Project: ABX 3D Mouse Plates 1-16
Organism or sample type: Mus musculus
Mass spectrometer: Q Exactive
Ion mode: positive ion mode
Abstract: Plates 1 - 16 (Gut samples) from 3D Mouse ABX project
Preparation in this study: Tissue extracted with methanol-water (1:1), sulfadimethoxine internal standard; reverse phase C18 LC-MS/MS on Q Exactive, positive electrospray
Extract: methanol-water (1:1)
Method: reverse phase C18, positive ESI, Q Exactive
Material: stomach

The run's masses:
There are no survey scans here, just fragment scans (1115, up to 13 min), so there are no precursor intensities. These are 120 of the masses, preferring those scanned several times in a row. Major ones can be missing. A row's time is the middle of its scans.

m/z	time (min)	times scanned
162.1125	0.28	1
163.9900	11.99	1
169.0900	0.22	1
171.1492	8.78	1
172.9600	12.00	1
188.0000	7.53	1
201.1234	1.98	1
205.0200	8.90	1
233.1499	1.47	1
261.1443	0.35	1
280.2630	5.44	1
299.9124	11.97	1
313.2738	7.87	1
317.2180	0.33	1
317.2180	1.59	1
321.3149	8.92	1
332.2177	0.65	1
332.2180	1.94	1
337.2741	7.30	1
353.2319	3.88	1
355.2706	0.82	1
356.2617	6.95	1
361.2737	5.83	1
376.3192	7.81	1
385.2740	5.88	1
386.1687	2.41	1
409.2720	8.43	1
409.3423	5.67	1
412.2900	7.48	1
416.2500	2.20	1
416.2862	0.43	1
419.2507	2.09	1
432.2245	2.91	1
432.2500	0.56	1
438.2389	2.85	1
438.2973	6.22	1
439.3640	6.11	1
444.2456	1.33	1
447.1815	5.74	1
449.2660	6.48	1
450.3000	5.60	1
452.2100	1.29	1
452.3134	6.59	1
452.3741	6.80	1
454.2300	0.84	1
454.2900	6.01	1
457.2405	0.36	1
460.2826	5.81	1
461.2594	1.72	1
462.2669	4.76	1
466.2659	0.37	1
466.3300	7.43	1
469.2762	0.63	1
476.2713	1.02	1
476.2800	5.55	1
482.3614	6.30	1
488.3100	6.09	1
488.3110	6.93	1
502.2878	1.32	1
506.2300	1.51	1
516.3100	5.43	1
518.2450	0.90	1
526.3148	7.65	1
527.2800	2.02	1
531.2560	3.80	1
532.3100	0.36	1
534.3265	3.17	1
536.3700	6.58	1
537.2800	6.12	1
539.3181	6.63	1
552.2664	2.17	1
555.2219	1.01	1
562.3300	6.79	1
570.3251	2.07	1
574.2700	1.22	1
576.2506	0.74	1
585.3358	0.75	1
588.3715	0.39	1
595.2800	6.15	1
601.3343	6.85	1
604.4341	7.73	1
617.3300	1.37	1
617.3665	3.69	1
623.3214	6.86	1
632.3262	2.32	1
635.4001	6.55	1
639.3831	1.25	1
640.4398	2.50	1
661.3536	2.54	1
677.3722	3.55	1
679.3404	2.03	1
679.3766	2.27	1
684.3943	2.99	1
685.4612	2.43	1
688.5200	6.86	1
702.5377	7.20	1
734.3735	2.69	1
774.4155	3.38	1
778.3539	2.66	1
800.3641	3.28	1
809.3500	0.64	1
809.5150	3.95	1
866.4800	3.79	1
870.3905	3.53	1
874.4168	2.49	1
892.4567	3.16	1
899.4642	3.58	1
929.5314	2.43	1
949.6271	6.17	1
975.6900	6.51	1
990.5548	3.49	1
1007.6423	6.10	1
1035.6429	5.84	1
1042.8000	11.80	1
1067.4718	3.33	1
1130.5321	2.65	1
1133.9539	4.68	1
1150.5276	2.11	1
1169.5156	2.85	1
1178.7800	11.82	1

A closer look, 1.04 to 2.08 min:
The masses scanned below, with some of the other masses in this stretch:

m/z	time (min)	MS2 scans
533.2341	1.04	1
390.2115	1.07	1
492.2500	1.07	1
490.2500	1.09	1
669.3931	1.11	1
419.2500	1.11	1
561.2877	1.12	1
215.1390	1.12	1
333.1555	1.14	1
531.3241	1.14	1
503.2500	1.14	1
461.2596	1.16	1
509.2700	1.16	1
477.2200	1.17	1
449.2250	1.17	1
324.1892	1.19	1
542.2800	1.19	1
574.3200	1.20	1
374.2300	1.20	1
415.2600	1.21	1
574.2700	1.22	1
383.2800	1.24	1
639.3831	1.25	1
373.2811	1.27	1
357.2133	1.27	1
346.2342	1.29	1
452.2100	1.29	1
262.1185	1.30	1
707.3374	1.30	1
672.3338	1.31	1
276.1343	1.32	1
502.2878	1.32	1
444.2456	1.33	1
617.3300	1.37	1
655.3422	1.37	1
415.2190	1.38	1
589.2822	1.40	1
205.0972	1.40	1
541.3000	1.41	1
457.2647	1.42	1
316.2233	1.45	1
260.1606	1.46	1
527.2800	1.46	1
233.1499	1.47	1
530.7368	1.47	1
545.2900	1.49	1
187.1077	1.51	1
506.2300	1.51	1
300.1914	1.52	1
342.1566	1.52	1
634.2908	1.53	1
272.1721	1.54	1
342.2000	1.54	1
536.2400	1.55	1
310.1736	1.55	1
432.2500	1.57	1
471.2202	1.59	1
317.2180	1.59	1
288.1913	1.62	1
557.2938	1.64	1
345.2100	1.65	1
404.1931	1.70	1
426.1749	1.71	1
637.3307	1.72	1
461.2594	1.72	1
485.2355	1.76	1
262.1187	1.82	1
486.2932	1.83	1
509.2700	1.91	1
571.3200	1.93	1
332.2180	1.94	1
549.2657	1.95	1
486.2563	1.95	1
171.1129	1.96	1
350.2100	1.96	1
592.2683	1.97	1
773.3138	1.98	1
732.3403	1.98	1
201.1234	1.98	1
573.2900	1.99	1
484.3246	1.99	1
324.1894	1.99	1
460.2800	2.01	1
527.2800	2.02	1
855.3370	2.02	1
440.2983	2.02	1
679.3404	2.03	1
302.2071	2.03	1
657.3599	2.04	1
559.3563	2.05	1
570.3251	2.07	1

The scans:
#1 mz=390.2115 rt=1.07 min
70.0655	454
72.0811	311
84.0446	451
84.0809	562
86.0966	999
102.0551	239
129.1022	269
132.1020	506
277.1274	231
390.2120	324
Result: Best ion formula, uncertain: C17H29N5NaO4+. This ion alone may not settle the call. Confidence 0.85.
Fragment ions:
- 70.0655 C4H8N+
- 72.0811 C4H10N+
- 84.0446 C4H6NO+
- 84.0809 C5H10N+
- 86.0966 C5H12N+
- 102.0551 C4H8NO2+
- 132.1020 C6H14NO2+
- 277.1274 C11H18N4NaO3+ loss of C6H11NO
- 390.2120 C17H29N5NaO4+ precursor

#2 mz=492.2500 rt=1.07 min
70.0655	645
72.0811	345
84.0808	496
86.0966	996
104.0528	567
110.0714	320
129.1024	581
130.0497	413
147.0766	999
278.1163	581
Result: C20H38N5O7S+; most likely C20H37N5O7S as [M+H]+. No structure assigned. Confidence 0.77.
Fragment ions:
- 70.0655 C4H8N+
- 72.0811 C4H10N+
- 84.0808 C5H10N+
- 86.0966 C5H12N+
- 104.0528 C4H10NS+
- 110.0714 C5H8N3+
- 130.0497 C5H8NO3+
- 147.0766 C5H11N2O3+
- 278.1163 C10H20N3O4S+

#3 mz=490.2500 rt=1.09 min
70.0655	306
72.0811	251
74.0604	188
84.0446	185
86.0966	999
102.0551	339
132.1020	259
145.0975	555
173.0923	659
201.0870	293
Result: Best ion formula, uncertain: C20H36N5O9+. This ion alone may not settle the call. Confidence 0.78.
Fragment ions:
- 70.0655 C4H8N+
- 72.0811 C4H10N+
- 74.0604 C3H8NO+
- 84.0446 C4H6NO+
- 86.0966 C5H12N+
- 102.0551 C4H8NO2+
- 132.1020 C6H14NO2+
- 145.0975 C6H13N2O2+
- 173.0923 C7H13N2O3+
- 201.0870 C8H13N2O4+

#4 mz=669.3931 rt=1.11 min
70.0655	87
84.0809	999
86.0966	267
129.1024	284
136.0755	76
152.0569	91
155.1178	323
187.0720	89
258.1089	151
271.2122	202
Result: Fragments with one fitting formula: 86.0966 C5H12N+, 84.0809 C5H10N+, 70.0655 C4H8N+.

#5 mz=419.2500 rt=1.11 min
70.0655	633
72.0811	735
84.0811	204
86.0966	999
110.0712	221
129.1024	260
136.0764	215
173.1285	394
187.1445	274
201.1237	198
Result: Best ion formula, uncertain: C18H35N4O7+. Confidence 0.69.
Fragment ions:
- 70.0655 C4H8N+
- 72.0811 C4H10N+
- 84.0811 C5H10N+
- 86.0966 C5H12N+
- 110.0712 C5H8N3+
- 136.0764 C8H10NO+
- 173.1285 C8H17N2O2+
- 187.1445 C9H19N2O2+
- 201.1237 C9H17N2O3+

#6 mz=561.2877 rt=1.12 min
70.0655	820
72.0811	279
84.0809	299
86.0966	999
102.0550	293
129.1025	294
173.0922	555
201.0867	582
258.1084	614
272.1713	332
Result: Fragments with one fitting formula: 173.0922 C7H13N2O3+, 102.0550 C4H8NO2+, 86.0966 C5H12N+, 84.0809 C5H10N+, 72.0811 C4H10N+, 70.0655 C4H8N+. Ranked ion formulas (unconfirmed): C23H41N6O10+, score 0.08.

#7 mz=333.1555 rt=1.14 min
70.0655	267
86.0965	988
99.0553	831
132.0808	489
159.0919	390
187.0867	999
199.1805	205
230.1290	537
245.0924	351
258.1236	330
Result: Likely CC(N)C(=O)NC(Cc1c[nH]c2ccccc12)C(=O)NCC(=O)O or a close isomer (C16H20N4O4, [M+H]+). Confidence 0.74. Likely class: Polypeptides.
Fragment ions:
- 70.0655 C4H8N+
- 86.0965 C5H12N+
- 99.0553 C4H7N2O+
- 132.0808 C9H10N+
- 159.0919 C10H11N2+ loss of C6H10N2O4
- 187.0867 C11H11N2O+ loss of C5H10N2O3
- 230.1290 C13H16N3O+ loss of C3H5NO3
- 245.0924 C13H13N2O3+ loss of C3H8N2O
- 258.1236 C14H16N3O2+ loss of C2H5NO2

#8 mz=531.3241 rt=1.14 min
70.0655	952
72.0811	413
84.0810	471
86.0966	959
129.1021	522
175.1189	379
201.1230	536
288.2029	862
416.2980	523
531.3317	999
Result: Fragments with one fitting formula: 86.0966 C5H12N+, 84.0810 C5H10N+, 72.0811 C4H10N+, 70.0655 C4H8N+.

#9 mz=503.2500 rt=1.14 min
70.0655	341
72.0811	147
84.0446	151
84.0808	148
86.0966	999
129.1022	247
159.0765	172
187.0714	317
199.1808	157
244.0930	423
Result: Fragments with one fitting formula: 159.0765 C6H11N2O3+, 86.0966 C5H12N+, 84.0808 C5H10N+, 84.0446 C4H6NO+, 72.0811 C4H10N+, 70.0655 C4H8N+. Ranked ion formulas (unconfirmed): C25H35N4O7+, score 0.11.

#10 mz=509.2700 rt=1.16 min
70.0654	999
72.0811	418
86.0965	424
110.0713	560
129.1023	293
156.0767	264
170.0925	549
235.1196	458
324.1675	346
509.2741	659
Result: Fragments with one fitting formula: 170.0925 C7H12N3O2+, 156.0767 C6H10N3O2+, 110.0713 C5H8N3+, 86.0965 C5H12N+, 72.0811 C4H10N+, 70.0654 C4H8N+.

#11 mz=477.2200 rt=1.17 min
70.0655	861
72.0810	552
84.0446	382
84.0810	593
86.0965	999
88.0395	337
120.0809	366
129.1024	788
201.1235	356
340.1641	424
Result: Best ion formula, uncertain: C23H30N6NaO4+. This ion alone may not settle the call. Confidence 0.73.
Fragment ions:
- 70.0655 C4H8N+
- 72.0810 C4H10N+
- 84.0446 C4H6NO+
- 84.0810 C5H10N+
- 86.0965 C5H12N+
- 88.0395 C3H6NO2+
- 120.0809 C8H10N+
- 201.1235 C9H17N2O3+
- 340.1641 C17H23N3NaO3+ loss of C6H7N3O

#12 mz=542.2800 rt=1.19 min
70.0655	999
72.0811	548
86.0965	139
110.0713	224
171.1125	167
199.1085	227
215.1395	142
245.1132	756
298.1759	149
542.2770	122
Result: C22H41N5NaO9+; most likely C22H41N5O9 as [M+Na]+. No structure assigned. This ion alone may not settle the call. Confidence 0.74.
Fragment ions:
- 70.0655 C4H8N+
- 72.0811 C4H10N+
- 86.0965 C5H12N+
- 110.0713 C5H8N3+
- 171.1125 C8H15N2O2+
- 199.1085 C9H15N2O3+
- 215.1395 C10H19N2O3+
- 245.1132 C10H17N2O5+
- 298.1759 C14H24N3O4+
- 542.2770 C22H41N5NaO9+ precursor

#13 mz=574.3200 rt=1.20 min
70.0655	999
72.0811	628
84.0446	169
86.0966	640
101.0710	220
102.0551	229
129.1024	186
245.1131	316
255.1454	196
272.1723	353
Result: Fragments with one fitting formula: 102.0551 C4H8NO2+, 101.0710 C4H9N2O+, 86.0966 C5H12N+, 84.0446 C4H6NO+, 72.0811 C4H10N+, 70.0655 C4H8N+.

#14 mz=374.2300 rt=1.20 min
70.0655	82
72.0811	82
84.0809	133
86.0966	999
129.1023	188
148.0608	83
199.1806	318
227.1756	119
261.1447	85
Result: Tentatively Ile-Ile-Glu, CCC(C)C(N)C(=O)NC(C(=O)NC(CCC(=O)O)C(=O)O)C(C)CC or a related isomer (C17H31N3O6, [M+H]+). Confidence 0.51.
Structure candidates for C17H31N3O6 [M+H]+, most likely first:
- Ile-Ile-Glu, CCC(C)C(N)C(=O)NC(C(=O)NC(CCC(=O)O)C(=O)O)C(C)CC 0.16
- Leu-Leu-Glu, CC(C)CC(N)C(=O)NC(CC(C)C)C(=O)NC(CCC(=O)O)C(=O)O 0.10
- Ile-Leu-Glu, CCC(C)C(N)C(=O)NC(CC(C)C)C(=O)NC(CCC(=O)O)C(=O)O 0.07
- Leu-Ile-Glu, CCC(C)C(NC(=O)C(N)CC(C)C)C(=O)NC(CCC(=O)O)C(=O)O 0.05
- none of these 0.62
Fragment ions:
- 70.0655 C4H8N+
- 72.0811 C4H10N+
- 84.0809 C5H10N+
- 86.0966 C5H12N+
- 148.0608 C5H10NO4+
- 199.1806 C11H23N2O+ loss of C6H9NO5
- 227.1756 C12H23N2O2+ loss of C5H9NO4
- 261.1447 C11H21N2O5+ loss of C6H11NO

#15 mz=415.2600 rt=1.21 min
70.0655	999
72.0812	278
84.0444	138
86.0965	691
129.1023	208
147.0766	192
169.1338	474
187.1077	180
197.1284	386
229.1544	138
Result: Fragments with one fitting formula: 169.1338 C9H17N2O+, 147.0766 C5H11N2O3+, 86.0965 C5H12N+, 84.0444 C4H6NO+, 72.0812 C4H10N+, 70.0655 C4H8N+. Ranked ion formulas (unconfirmed): C24H35N2O4+, score 0.37.

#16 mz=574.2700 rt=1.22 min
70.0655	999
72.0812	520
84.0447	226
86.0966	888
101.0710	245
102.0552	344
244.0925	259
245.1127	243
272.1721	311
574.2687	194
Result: C24H40N5O11+; most likely C24H39N5O11 as [M+H]+. No structure assigned. A better scan would help confirm this. Confidence 0.75.
Fragment ions:
- 70.0655 C4H8N+
- 72.0812 C4H10N+
- 84.0447 C4H6NO+
- 86.0966 C5H12N+
- 101.0710 C4H9N2O+
- 102.0552 C4H8NO2+
- 244.0925 C9H14N3O5+
- 245.1127 C10H17N2O5+
- 272.1721 C11H22N5O3+
- 574.2687 C24H40N5O11+ precursor

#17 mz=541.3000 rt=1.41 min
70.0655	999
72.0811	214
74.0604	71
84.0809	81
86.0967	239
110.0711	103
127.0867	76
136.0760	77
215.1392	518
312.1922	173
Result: Fragments with one fitting formula: 136.0760 C8H10NO+, 127.0867 C6H11N2O+, 110.0711 C5H8N3+, 86.0967 C5H12N+, 84.0809 C5H10N+, 74.0604 C3H8NO+, 72.0811 C4H10N+, 70.0655 C4H8N+.

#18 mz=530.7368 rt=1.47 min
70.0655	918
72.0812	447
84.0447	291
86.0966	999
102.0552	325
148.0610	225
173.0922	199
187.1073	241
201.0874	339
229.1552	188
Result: Fragments with one fitting formula: 173.0922 C7H13N2O3+, 102.0552 C4H8NO2+, 86.0966 C5H12N+, 84.0447 C4H6NO+, 72.0812 C4H10N+, 70.0655 C4H8N+.

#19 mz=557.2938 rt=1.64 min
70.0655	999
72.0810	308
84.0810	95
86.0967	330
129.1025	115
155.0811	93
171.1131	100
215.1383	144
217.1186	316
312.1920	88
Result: Fragments with one fitting formula: 171.1131 C8H15N2O2+, 86.0967 C5H12N+, 84.0810 C5H10N+, 72.0810 C4H10N+, 70.0655 C4H8N+.

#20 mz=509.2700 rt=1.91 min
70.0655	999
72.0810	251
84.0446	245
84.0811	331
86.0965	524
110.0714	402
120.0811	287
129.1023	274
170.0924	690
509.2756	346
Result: C23H37N6O7+; most likely C23H36N6O7 as [M+H]+. No structure assigned. A better scan would help confirm this. Confidence 0.80.
Structure candidates for C23H36N6O7 [M+H]+, most likely first:
- CCC(C)C(NC(=O)C1CCCN1)C(=O)NC(CCC(=O)O)C(=O)NC(Cc1cn(C)cn1)C(=O)O (in silico) 0.12
- CC(C)CC(NC(=O)C1CCCN1)C(=O)NC(CCC(=O)O)C(=O)NC(Cc1cn(C)cn1)C(=O)O (in silico) 0.04
- none of these 0.84
Fragment ions:
- 70.0655 C4H8N+
- 72.0810 C4H10N+
- 84.0446 C4H6NO+
- 84.0811 C5H10N+
- 86.0965 C5H12N+
- 110.0714 C5H8N3+
- 120.0811 C8H10N+
- 170.0924 C7H12N3O2+
- 509.2756 C23H37N6O7+ precursor

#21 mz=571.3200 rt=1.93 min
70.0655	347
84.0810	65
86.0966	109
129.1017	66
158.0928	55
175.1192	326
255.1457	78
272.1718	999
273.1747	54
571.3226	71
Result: Ion formula C24H43N8O8+; adduct and structure open. Confidence 0.94. Likely class: Polypeptides.
Fragment ions:
- 70.0655 C4H8N+
- 84.0810 C5H10N+
- 86.0966 C5H12N+
- 158.0928 C6H12N3O2+
- 175.1192 C6H15N4O2+
- 255.1457 C11H19N4O3+
- 272.1718 C11H22N5O3+
- 571.3226 C24H43N8O8+ precursor

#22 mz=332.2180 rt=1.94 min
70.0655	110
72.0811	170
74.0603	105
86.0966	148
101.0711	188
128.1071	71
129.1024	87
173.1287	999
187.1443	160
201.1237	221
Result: C15H30N3O5+; most likely C15H29N3O5 as [M+H]+. No structure assigned. Confidence 0.98.
Structure candidates for C15H29N3O5 [M+H]+, most likely first:
- Thr-Val-Leu, CC(C)CC(NC(=O)C(NC(=O)C(N)C(C)O)C(C)C)C(=O)O 0.20
- Thr-Val-Ile, CCC(C)C(NC(=O)C(NC(=O)C(N)C(C)O)C(C)C)C(=O)O 0.14
- none of these 0.66
Fragment ions:
- 70.0655 C4H8N+
- 72.0811 C4H10N+
- 74.0603 C3H8NO+
- 86.0966 C5H12N+
- 101.0711 C4H9N2O+
- 128.1071 C7H14NO+
- 173.1287 C8H17N2O2+ loss of C7H13NO3
- 187.1443 C9H19N2O2+ loss of C6H11NO3
- 201.1237 C9H17N2O3+ loss of C6H13NO2

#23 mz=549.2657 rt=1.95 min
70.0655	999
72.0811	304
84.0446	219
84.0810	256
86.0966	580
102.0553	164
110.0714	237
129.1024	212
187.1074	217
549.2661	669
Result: Fragments with one fitting formula: 110.0714 C5H8N3+, 102.0553 C4H8NO2+, 86.0966 C5H12N+, 84.0810 C5H10N+, 84.0446 C4H6NO+, 72.0811 C4H10N+, 70.0655 C4H8N+. Ranked ion formulas (unconfirmed): C27H42N4O4PS+, score 0.21.

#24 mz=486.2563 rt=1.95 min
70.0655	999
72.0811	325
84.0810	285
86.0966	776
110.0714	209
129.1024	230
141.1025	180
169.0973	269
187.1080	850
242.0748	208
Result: Fragments with one fitting formula: 169.0973 C8H13N2O2+, 141.1025 C7H13N2O+, 110.0714 C5H8N3+, 86.0966 C5H12N+, 84.0810 C5H10N+, 72.0811 C4H10N+, 70.0655 C4H8N+. Ranked ion formulas (unconfirmed): C21H36N5O8+, score 0.15.

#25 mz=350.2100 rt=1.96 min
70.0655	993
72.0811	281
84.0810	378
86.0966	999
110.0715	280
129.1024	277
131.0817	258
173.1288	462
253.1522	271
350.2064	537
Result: Fragments with one fitting formula: 173.1288 C8H17N2O2+, 131.0817 C5H11N2O2+, 110.0715 C5H8N3+, 86.0966 C5H12N+, 84.0810 C5H10N+, 72.0811 C4H10N+, 70.0655 C4H8N+.

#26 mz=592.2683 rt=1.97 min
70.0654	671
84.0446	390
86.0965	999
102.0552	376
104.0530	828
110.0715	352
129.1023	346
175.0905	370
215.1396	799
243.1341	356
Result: Fragments with one fitting formula: 110.0715 C5H8N3+, 102.0552 C4H8NO2+, 86.0965 C5H12N+, 84.0446 C4H6NO+, 70.0654 C4H8N+. Ranked ion formulas (unconfirmed): C29H42N3O8S+, score 0.15.

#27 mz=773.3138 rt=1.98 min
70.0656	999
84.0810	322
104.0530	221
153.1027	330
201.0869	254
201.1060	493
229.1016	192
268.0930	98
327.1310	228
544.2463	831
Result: Fragments with one fitting formula: 153.1027 C8H13N2O+, 84.0810 C5H10N+, 70.0656 C4H8N+.

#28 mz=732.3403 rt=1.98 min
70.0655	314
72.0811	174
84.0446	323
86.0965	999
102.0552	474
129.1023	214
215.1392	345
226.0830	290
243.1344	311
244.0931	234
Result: Best ion formula, uncertain: C30H50N7O14+. Confidence 0.67.
Fragment ions:
- 70.0655 C4H8N+
- 72.0811 C4H10N+
- 84.0446 C4H6NO+
- 86.0965 C5H12N+
- 102.0552 C4H8NO2+
- 215.1392 C10H19N2O3+

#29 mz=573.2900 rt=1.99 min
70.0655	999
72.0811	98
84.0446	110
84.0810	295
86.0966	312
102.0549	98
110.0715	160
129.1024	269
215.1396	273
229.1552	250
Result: Fragments with one fitting formula: 102.0549 C4H8NO2+, 86.0966 C5H12N+, 84.0810 C5H10N+, 84.0446 C4H6NO+, 72.0811 C4H10N+, 70.0655 C4H8N+.

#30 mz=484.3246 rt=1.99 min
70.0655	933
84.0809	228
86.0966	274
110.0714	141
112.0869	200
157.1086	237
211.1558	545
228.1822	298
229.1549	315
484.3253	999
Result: C22H42N7O5+; most likely C22H41N7O5 as [M+H]+. No structure assigned. Confidence 0.79.
Fragment ions:
- 70.0655 C4H8N+
- 84.0809 C5H10N+
- 86.0966 C5H12N+
- 110.0714 C5H8N3+
- 112.0869 C5H10N3+
- 157.1086 C6H13N4O+
- 211.1558 C10H19N4O+
- 228.1822 C10H22N5O+
- 229.1549 C11H21N2O3+
- 484.3253 C22H42N7O5+ precursor

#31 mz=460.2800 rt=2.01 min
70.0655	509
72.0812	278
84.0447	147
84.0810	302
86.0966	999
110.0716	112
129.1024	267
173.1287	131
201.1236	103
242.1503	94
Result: Best ion formula, uncertain: C21H44NNaO6P+. The call may need more than this one scan. Confidence 0.64.
Fragment ions:
- 70.0655 C4H8N+
- 72.0812 C4H10N+
- 84.0447 C4H6NO+
- 84.0810 C5H10N+
- 86.0966 C5H12N+

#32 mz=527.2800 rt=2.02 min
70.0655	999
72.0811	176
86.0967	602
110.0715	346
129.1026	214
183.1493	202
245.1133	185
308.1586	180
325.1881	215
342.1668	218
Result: Best ion formula, uncertain: C23H39N6O8+. A better scan would help confirm this. Confidence 0.70.
Fragment ions:
- 70.0655 C4H8N+
- 72.0811 C4H10N+
- 86.0967 C5H12N+
- 110.0715 C5H8N3+
- 183.1493 C10H19N2O+
- 245.1133 C10H17N2O5+
- 325.1881 C15H25N4O4+
- 342.1668 C15H24N3O6+ loss of C8H15N3O2

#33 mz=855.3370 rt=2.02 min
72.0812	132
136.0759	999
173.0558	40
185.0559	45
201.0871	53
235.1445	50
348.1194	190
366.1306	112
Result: Fragments with one fitting formula: 136.0759 C8H10NO+, 72.0812 C4H10N+.

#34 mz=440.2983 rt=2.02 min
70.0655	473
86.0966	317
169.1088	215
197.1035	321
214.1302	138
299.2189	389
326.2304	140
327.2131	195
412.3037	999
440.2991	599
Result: Best ion formula, uncertain: C20H38N7O4+. This ion alone may not settle the call. Confidence 0.61.
Fragment ions:
- 70.0655 C4H8N+
- 86.0966 C5H12N+
- 169.1088 C7H13N4O+
- 197.1035 C8H13N4O2+
- 214.1302 C8H16N5O2+
- 299.2189 C13H27N6O2+ loss of C7H11NO2
- 326.2304 C14H28N7O2+ loss of C6H10O2
- 327.2131 C14H27N6O3+ loss of C6H11NO
- 412.3037 C19H38N7O3+ loss of CO
- 440.2991 C20H38N7O4+ precursor

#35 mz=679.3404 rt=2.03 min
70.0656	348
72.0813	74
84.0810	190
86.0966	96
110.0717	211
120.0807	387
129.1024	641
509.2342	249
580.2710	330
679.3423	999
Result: Fragments with one fitting formula: 120.0807 C8H10N+, 86.0966 C5H12N+, 84.0810 C5H10N+, 72.0813 C4H10N+, 70.0656 C4H8N+. Ranked ion formulas (unconfirmed): C29H51N4O14+, score 0.11.

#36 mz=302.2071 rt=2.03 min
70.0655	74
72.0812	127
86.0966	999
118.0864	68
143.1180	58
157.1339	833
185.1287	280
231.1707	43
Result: Tentatively Ala-Ile-Val, CCC(C)C(NC(=O)C(C)N)C(=O)NC(C(=O)O)C(C)C or a related isomer (C14H27N3O4, [M+H]+). Confidence 0.58.
Fragment ions:
- 70.0655 C4H8N+
- 72.0812 C4H10N+
- 86.0966 C5H12N+
- 118.0864 C5H12NO2+ loss of C9H16N2O2
- 143.1180 C7H15N2O+ loss of C7H13NO3
- 157.1339 C8H17N2O+ loss of C6H11NO3
- 185.1287 C9H17N2O2+ loss of C5H11NO2
- 231.1707 C11H23N2O3+ loss of C3H5NO

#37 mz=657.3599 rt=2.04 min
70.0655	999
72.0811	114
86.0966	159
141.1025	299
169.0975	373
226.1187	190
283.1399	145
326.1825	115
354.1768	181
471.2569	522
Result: C28H49N8O10+; most likely C28H48N8O10 as [M+H]+. No structure assigned. A better scan would help confirm this. Confidence 0.71.
Structure candidates for C28H48N8O10 [M+H]+, most likely first:
- CC(C)CC(NC(=O)C(C)N)C(=O)NC(C(=O)NC(CC(N)=O)C(=O)N1CCCC1C(=O)NC(C)C(=O)NC(C)C(=O)O)C(C)O (in silico) 0.11
- none of these 0.89
Fragment ions:
- 70.0655 C4H8N+
- 72.0811 C4H10N+
- 86.0966 C5H12N+
- 141.1025 C7H13N2O+
- 169.0975 C8H13N2O2+
- 226.1187 C10H16N3O3+

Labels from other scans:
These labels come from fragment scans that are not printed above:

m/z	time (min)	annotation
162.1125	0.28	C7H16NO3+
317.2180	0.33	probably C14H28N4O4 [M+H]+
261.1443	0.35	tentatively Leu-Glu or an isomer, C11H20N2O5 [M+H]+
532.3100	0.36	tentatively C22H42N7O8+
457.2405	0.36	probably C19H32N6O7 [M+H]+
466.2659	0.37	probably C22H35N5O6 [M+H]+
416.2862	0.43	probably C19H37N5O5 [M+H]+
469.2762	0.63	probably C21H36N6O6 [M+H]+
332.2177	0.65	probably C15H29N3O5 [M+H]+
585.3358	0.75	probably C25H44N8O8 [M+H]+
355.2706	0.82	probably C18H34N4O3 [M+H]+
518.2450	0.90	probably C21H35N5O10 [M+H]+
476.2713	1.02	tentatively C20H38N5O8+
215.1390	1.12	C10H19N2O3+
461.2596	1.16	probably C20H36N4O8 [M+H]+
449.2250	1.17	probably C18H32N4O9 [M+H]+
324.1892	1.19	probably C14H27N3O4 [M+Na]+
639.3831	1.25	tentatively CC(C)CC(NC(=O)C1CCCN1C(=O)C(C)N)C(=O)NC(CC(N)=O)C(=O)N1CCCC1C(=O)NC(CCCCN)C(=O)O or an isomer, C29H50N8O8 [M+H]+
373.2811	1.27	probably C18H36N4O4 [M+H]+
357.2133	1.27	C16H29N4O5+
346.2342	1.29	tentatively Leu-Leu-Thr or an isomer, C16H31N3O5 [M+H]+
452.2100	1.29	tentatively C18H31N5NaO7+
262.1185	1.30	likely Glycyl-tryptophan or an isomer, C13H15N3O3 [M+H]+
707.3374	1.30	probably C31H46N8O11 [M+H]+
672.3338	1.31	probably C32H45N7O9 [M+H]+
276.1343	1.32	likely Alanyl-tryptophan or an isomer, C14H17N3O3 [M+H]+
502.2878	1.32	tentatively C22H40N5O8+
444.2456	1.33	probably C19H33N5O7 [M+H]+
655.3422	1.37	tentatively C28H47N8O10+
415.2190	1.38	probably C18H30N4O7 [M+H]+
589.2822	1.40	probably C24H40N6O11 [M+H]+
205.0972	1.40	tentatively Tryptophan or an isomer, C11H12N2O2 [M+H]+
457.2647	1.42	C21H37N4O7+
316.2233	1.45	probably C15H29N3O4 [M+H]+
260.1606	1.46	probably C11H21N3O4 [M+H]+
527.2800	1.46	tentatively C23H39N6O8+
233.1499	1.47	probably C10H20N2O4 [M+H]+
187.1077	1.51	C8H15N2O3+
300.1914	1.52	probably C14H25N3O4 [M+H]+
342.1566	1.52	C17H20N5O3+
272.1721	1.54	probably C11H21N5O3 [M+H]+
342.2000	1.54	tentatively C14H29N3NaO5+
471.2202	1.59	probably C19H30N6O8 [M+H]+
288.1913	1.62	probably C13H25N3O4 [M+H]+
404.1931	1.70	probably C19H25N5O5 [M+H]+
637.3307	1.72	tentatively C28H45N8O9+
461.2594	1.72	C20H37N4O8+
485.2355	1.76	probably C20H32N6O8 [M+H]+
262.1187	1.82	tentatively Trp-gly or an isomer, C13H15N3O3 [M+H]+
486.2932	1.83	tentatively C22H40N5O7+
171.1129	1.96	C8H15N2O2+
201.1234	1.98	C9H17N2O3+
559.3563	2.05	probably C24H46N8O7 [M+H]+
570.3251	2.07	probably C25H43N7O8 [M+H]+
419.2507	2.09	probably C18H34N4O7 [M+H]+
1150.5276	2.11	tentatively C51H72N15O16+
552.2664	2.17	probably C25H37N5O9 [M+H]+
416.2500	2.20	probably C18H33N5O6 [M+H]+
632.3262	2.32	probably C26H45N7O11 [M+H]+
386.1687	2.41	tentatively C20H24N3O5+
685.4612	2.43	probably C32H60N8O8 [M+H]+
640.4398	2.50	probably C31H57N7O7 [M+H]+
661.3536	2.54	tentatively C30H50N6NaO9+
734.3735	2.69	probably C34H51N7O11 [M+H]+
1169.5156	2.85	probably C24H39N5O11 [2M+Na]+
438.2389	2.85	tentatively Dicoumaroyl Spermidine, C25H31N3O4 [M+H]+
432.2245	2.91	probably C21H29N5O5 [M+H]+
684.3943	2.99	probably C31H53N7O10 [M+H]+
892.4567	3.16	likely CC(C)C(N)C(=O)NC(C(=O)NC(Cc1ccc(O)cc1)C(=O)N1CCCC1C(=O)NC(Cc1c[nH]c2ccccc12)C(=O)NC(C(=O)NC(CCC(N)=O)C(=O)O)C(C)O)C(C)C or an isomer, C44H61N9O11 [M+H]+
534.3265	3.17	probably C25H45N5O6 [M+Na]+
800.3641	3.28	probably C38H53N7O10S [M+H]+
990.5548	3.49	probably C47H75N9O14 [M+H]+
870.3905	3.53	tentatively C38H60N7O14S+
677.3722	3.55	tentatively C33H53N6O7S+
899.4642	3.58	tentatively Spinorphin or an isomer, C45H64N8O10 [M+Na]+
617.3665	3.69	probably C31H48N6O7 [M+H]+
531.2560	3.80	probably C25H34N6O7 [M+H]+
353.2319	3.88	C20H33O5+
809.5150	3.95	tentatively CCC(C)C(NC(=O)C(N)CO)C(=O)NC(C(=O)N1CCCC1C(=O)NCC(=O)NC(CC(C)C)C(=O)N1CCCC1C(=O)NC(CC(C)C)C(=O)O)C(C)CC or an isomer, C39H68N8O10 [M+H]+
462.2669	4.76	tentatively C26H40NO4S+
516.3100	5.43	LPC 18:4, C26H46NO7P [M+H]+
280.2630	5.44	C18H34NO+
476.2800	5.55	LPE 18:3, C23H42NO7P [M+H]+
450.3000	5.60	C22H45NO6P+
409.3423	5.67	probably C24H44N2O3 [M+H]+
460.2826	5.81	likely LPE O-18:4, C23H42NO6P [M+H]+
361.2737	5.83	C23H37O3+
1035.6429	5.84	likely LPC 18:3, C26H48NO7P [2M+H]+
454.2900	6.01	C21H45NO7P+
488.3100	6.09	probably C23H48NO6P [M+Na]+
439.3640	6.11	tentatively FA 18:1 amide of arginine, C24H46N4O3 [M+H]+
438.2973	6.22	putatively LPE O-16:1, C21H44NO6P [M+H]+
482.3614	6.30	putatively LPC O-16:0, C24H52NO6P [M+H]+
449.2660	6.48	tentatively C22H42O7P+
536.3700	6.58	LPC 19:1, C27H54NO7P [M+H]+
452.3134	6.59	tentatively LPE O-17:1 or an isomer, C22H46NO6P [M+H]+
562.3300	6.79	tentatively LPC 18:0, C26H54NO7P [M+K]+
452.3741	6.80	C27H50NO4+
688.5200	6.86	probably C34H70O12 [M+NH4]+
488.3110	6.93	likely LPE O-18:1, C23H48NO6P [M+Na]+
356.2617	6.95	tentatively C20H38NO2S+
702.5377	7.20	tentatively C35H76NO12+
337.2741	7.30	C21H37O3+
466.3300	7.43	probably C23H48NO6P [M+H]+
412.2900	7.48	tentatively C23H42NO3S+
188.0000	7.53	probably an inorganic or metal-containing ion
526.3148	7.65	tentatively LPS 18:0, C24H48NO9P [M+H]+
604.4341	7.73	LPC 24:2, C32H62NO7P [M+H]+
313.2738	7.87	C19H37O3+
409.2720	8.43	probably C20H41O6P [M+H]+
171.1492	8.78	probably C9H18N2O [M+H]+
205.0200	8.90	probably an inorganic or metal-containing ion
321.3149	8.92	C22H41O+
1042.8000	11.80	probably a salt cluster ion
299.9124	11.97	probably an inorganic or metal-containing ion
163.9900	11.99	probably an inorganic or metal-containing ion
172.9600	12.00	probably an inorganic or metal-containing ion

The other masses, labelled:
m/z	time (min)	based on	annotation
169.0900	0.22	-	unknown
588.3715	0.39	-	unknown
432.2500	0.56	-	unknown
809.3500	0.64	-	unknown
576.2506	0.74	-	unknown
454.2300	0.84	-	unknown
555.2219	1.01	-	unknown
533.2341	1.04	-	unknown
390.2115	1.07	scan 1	tentatively C17H29N5NaO4+
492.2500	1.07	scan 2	probably C20H37N5O7S [M+H]+
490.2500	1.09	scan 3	tentatively C20H36N5O9+
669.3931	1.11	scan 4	unknown
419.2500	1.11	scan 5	tentatively C18H35N4O7+
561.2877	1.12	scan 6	unknown
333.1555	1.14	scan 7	likely CC(N)C(=O)NC(Cc1c[nH]c2ccccc12)C(=O)NCC(=O)O or an isomer, C16H20N4O4 [M+H]+
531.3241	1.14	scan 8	unknown
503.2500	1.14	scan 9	unknown
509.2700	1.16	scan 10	unknown
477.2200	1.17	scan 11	tentatively C23H30N6NaO4+
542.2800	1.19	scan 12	probably C22H41N5O9 [M+Na]+
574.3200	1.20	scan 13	unknown
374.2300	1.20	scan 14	tentatively Ile-Ile-Glu or an isomer, C17H31N3O6 [M+H]+
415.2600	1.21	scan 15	unknown
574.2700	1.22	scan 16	probably C24H39N5O11 [M+H]+
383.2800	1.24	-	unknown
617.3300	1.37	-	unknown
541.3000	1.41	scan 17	unknown
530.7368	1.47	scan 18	unknown
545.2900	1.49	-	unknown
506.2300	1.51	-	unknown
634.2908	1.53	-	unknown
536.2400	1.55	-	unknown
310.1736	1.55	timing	probably [M+Na]+ of the molecule that gives 288.1913 (C13H25N3O4)
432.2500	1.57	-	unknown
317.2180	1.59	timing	probably [M+NH4]+ of the molecule that gives 300.1914 (C14H25N3O4)
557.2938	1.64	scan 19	unknown
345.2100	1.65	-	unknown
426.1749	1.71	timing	probably [M+Na]+ of the molecule that gives 404.1931 (C19H25N5O5)
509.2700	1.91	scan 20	probably C23H36N6O7 [M+H]+
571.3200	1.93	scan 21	C24H43N8O8+
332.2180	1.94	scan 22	probably C15H29N3O5 [M+H]+
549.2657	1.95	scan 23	unknown
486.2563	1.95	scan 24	unknown
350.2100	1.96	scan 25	unknown
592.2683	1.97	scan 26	unknown
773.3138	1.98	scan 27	unknown
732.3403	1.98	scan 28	tentatively C30H50N7O14+
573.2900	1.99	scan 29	unknown
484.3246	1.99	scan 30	probably C22H41N7O5 [M+H]+
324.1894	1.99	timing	probably [M+Na]+ of the molecule that gives 302.2071 (tentatively Ala-Ile-Val or an isomer)
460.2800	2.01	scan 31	tentatively C21H44NNaO6P+
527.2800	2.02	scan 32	tentatively C23H39N6O8+
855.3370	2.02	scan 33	unknown
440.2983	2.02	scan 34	tentatively C20H38N7O4+
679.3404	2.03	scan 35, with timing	probably [M+Na]+ of the molecule that gives 657.3599 (C28H48N8O10)
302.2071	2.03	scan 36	tentatively Ala-Ile-Val or an isomer, C14H27N3O4 [M+H]+
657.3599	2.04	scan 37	probably C28H48N8O10 [M+H]+
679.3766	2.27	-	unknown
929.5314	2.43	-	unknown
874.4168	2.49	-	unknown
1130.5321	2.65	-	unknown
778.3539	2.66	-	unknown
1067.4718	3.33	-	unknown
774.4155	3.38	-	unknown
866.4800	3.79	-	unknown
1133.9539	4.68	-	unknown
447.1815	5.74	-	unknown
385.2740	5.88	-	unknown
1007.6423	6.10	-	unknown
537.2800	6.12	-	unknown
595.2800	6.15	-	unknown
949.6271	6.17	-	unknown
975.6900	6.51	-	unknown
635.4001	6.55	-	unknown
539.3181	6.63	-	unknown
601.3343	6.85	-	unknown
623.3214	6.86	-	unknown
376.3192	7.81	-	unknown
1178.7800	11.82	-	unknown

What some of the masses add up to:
- At 1.52 min, 2 masses probably come from one molecule, C14H25N3O4: 300.1914 [M+H]+ and 317.2180 [M+NH4]+.
- At 1.62 min, 2 masses probably come from one molecule, C13H25N3O4: 288.1913 [M+H]+ and 310.1736 [M+Na]+.
- At 1.70 min, 2 masses probably come from one molecule, C19H25N5O5: 404.1931 [M+H]+ and 426.1749 [M+Na]+.
- At 2.03 min, 2 masses probably come from one molecule, tentatively Ala-Ile-Val or an isomer (C14H27N3O4): 302.2071 [M+H]+ and 324.1894 [M+Na]+.
- At 2.04 min, 2 masses probably come from one molecule, C28H48N8O10: 657.3599 [M+H]+ and 679.3404 [M+Na]+.